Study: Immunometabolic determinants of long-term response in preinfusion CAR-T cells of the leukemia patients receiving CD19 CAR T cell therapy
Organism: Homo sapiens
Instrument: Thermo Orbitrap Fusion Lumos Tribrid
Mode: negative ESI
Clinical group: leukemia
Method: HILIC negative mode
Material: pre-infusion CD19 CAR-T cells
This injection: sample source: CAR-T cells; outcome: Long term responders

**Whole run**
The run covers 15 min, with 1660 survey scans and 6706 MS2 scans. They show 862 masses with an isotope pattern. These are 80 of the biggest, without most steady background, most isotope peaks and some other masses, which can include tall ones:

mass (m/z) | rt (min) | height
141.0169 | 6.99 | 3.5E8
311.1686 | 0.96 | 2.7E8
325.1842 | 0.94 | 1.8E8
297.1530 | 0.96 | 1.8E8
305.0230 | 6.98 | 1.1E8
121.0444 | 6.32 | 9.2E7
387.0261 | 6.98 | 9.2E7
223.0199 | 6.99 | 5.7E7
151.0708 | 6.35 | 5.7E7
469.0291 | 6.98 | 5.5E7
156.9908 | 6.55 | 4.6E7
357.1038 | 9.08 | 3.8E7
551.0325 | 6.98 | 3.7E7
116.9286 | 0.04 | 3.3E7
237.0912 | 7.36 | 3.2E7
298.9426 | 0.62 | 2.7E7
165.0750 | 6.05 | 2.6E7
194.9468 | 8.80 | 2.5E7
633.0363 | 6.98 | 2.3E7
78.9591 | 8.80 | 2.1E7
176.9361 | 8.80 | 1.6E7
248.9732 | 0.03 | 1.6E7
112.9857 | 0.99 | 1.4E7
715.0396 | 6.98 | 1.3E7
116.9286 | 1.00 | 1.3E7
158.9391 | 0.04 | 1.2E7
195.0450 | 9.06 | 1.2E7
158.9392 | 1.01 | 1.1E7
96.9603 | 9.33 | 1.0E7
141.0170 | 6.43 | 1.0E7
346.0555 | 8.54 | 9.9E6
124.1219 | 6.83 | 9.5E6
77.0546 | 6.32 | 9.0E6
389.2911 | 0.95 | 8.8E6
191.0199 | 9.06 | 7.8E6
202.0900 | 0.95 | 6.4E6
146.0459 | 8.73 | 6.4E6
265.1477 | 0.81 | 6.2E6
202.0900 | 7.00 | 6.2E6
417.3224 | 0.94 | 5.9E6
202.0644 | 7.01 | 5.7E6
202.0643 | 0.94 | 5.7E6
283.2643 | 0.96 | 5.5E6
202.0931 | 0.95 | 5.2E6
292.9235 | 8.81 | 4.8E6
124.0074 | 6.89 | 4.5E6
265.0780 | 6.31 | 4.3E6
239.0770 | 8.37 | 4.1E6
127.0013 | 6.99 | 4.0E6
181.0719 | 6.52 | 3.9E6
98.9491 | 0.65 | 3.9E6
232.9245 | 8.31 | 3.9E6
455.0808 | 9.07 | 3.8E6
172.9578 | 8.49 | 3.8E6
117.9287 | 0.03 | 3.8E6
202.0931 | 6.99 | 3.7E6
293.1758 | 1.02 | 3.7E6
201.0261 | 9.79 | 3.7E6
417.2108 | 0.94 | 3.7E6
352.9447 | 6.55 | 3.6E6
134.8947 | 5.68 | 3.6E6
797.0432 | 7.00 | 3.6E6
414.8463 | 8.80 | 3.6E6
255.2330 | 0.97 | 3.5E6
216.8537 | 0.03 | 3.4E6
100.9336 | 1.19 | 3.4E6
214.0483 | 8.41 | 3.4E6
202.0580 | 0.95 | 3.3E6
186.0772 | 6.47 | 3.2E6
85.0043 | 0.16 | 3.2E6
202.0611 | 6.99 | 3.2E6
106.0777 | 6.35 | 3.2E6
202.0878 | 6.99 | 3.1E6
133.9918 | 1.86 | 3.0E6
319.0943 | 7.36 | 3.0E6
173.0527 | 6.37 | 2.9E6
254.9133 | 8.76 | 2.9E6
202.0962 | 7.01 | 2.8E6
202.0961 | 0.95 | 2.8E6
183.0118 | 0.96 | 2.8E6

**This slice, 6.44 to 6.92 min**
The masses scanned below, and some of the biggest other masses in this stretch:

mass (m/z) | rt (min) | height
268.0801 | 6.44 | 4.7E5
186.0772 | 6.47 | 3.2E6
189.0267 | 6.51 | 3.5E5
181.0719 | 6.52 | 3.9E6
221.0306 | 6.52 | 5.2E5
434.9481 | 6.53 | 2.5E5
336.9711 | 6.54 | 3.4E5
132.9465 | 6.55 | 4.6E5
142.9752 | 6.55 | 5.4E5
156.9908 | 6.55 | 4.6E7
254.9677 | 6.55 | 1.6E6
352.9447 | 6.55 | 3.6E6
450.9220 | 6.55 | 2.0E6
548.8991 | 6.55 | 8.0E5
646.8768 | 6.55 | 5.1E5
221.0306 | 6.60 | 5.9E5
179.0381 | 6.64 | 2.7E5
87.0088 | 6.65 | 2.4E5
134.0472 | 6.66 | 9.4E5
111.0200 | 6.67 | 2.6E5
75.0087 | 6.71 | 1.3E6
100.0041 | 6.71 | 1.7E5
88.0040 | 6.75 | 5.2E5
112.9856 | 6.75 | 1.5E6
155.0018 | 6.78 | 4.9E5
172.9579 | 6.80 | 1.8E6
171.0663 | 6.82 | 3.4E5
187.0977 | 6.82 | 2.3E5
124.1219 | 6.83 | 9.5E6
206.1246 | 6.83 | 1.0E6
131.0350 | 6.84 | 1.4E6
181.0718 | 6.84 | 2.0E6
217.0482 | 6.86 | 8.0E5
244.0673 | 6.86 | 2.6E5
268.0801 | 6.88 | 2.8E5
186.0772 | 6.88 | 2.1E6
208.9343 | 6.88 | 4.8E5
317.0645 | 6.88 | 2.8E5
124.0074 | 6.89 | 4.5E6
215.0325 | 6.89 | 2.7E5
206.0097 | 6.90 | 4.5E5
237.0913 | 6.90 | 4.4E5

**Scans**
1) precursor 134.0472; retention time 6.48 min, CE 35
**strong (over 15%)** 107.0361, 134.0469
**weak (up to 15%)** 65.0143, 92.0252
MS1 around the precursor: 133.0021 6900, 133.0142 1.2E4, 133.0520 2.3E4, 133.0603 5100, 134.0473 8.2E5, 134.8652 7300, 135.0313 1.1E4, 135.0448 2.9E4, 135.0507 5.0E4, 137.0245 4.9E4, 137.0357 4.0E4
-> Fragment formulas: 107.0361 C4H3N4-, 92.0252 C4H2N3-, 65.0143 C3HN2-. Adenine, Nc1nc[nH]c2ncnc1-2; C5H5N5, [M-H]-. No standard was run. (p = 0.95).
Ranked candidates for C5H5N5 [M-H]-:
Adenine, Nc1nc[nH]c2ncnc1-2, p=0.95
other, p=0.05

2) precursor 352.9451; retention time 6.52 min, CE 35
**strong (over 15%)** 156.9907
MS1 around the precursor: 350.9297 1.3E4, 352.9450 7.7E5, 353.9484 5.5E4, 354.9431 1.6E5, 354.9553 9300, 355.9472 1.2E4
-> Probably not a sample metabolite as such: salt cluster ion, C6H12O10PK2-. This scan alone may not settle the call. (p = 0.91)

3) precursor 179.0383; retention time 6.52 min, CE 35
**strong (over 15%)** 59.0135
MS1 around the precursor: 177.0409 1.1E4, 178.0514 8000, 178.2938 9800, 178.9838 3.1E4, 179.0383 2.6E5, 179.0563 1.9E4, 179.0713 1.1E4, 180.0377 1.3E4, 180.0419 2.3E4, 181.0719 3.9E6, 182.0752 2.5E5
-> Likely formula C6H12O4S ([M-H]-, ion C6H11O4S-). (p = 0.92)

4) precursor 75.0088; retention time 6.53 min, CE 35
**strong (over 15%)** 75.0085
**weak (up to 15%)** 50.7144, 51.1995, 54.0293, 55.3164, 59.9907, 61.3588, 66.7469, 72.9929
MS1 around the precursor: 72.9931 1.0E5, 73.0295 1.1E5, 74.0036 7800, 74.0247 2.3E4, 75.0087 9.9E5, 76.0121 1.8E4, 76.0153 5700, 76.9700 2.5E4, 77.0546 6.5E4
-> Likely formula C2H4O3 ([M-H]-, ion C2H3O3-).

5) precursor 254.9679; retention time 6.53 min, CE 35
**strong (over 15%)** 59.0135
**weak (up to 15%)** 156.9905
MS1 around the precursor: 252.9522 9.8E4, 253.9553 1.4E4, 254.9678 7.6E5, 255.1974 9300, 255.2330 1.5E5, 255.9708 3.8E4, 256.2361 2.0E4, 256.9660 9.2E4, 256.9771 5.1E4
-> Probably not a sample metabolite as such: salt cluster ion, C6H9O6K2-. (p = 0.97)

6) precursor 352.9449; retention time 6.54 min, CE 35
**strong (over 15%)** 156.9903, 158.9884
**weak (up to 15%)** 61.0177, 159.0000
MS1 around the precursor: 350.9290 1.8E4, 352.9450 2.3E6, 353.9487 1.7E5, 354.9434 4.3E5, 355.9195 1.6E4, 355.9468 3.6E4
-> Probably not a sample metabolite as such: salt cluster ion, C6H12O10PK2-. This scan alone may not settle the call. (p = 0.91)

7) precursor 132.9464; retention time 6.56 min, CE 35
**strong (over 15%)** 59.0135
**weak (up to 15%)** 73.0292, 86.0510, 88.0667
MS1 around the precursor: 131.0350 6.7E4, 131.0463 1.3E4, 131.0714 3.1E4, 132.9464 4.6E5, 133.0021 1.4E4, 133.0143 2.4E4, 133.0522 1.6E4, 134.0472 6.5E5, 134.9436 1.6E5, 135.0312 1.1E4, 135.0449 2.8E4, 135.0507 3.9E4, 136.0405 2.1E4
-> Formula: undetermined. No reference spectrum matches.

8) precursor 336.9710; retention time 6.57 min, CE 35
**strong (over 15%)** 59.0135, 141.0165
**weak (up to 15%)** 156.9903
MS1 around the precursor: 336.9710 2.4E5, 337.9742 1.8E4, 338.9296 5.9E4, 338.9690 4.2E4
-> Probably not a sample metabolite as such: salt cluster ion, C8H12O8NaK2-. (p = 0.82)

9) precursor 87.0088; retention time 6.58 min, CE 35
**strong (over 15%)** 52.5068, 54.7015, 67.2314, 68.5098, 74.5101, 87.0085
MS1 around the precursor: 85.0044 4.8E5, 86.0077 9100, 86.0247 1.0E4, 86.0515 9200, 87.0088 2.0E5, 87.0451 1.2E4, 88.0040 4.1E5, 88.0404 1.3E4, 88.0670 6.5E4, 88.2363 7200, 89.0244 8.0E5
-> Ion formula probably C3H3O3-. This scan alone may not settle the call.

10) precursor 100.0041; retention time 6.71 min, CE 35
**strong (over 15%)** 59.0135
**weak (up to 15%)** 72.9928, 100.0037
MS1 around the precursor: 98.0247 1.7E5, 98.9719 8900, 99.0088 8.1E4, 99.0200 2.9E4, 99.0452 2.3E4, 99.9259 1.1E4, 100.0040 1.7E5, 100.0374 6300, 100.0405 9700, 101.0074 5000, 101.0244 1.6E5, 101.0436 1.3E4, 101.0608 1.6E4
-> Likely formula C3H3NO3 ([M-H]-, ion C3H2NO3-). Some main peaks are unassigned, so the spectrum may be mixed.

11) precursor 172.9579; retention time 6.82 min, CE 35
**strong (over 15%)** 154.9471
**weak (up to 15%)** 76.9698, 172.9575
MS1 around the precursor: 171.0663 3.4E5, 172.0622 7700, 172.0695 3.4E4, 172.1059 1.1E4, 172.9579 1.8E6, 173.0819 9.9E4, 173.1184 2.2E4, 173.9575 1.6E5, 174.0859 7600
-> Likely inorganic or metal-containing ion. (p = 0.80)

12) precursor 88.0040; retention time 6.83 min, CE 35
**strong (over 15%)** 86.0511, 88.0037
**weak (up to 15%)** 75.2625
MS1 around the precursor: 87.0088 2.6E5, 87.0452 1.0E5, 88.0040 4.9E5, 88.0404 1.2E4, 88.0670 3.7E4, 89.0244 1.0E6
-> The ion is C2H2NO3-. This scan alone may not settle the call.

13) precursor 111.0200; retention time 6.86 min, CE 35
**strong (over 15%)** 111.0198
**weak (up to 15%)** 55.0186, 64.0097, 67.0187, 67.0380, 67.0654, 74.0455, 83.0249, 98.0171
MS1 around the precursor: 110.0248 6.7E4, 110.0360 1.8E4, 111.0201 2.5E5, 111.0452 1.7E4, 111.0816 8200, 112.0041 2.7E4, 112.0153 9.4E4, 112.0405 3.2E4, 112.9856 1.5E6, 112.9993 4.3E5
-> Mass differences fit CO to 83.0249. Peaks explained: 83.0249 C3H3N2O-, 55.0186 C3H3O-. Likely formula C4H4N2O2 ([M-H]-, ion C4H3N2O2-).

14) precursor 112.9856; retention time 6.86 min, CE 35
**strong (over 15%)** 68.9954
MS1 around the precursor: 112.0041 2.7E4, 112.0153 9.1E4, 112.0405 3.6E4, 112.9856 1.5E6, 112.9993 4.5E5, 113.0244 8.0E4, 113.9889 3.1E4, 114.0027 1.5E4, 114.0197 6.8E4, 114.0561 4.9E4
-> Mass differences fit CO2 to 68.9954. [M-H]- of C2HF3O2, probably Trifluoroacetic acid, O=C(O)C(F)(F)F. (p = 0.77). Class: Carboxylic acids and derivatives. This scan alone may not settle the call.
Ranked candidates for C2HF3O2 [M-H]-:
Trifluoroacetic acid, O=C(O)C(F)(F)F, p=0.77
other, p=0.23

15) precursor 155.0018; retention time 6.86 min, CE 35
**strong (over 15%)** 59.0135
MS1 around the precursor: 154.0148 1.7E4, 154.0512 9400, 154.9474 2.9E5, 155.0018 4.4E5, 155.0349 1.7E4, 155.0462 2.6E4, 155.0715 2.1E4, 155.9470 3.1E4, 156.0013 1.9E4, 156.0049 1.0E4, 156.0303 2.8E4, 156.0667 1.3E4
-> Ion formula probably C3H7O5S-. This scan alone may not settle the call. (p = 0.87)

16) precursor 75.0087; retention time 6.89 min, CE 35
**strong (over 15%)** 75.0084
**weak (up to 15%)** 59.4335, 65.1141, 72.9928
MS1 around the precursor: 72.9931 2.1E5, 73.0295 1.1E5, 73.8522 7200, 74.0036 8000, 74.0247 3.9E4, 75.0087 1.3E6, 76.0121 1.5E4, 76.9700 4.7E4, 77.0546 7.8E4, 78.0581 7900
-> The ion is C2H3O3-. This scan alone may not settle the call.

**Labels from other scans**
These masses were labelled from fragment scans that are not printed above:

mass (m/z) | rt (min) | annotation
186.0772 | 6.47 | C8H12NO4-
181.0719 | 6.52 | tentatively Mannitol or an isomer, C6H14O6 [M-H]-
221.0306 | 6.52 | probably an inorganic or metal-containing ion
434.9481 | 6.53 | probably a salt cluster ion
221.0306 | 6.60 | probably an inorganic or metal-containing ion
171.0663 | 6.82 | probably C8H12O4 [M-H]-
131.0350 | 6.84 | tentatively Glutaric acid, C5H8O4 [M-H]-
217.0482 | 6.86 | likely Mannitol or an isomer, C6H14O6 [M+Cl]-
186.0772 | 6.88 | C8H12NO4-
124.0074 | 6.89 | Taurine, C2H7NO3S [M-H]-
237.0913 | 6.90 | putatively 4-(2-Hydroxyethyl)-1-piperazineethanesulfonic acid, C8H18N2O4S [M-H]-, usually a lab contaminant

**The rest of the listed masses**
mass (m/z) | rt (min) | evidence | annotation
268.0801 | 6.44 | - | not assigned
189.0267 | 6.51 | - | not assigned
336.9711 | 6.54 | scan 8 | probably a salt cluster ion
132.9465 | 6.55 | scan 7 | not assigned
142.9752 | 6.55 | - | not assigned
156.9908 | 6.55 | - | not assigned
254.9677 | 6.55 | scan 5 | probably a salt cluster ion
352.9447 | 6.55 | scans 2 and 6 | probably a salt cluster ion
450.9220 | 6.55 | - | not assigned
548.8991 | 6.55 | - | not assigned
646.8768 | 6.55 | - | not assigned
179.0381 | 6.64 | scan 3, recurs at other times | probably C6H12O4S [M-H]- (perhaps background, or a peak's tail)
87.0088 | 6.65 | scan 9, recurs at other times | tentatively C3H3O3- (perhaps background, or a peak's tail)
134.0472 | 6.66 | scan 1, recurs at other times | Adenine, C5H5N5 [M-H]- (perhaps background, or a peak's tail)
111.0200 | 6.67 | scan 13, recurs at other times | probably C4H4N2O2 [M-H]- (perhaps background, or a peak's tail)
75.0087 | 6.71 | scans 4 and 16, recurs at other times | probably C2H4O3 [M-H]- (perhaps background, or a peak's tail)
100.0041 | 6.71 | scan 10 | probably C3H3NO3 [M-H]- (the spectrum may be mixed)
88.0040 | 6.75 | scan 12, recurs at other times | probably C2H2NO3- (perhaps background, or a peak's tail)
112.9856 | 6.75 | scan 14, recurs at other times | likely Trifluoroacetic acid, C2HF3O2 [M-H]-, usually a lab contaminant (perhaps background, or a peak's tail)
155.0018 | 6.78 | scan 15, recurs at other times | tentatively C3H7O5S- (perhaps background, or a peak's tail)
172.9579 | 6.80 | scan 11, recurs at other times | probably an inorganic or metal-containing ion (perhaps background, or a peak's tail)
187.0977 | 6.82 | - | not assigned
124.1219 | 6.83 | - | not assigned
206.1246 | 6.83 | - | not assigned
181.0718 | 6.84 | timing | probably [M-H]- of the molecule that gives 217.0482 (likely Mannitol or an isomer)
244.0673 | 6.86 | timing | probably [M+NO3]- of the molecule that gives 217.0482 (likely Mannitol or an isomer)
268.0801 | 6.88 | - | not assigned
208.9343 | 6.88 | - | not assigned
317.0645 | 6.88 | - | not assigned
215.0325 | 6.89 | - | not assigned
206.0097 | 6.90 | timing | probably [M-H+CH3COONa]- of the molecule that gives 124.0074 (Taurine)

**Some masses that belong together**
- At 6.86 min, 3 masses probably come from one molecule, likely Mannitol or an isomer (C6H14O6): 217.0482 [M+Cl]-, 181.0718 [M-H]- and 244.0673 [M+NO3]-.
- At 6.89 min, 2 masses probably come from one molecule, Taurine (C2H7NO3S): 124.0074 [M-H]- and 206.0097 [M-H+CH3COONa]-.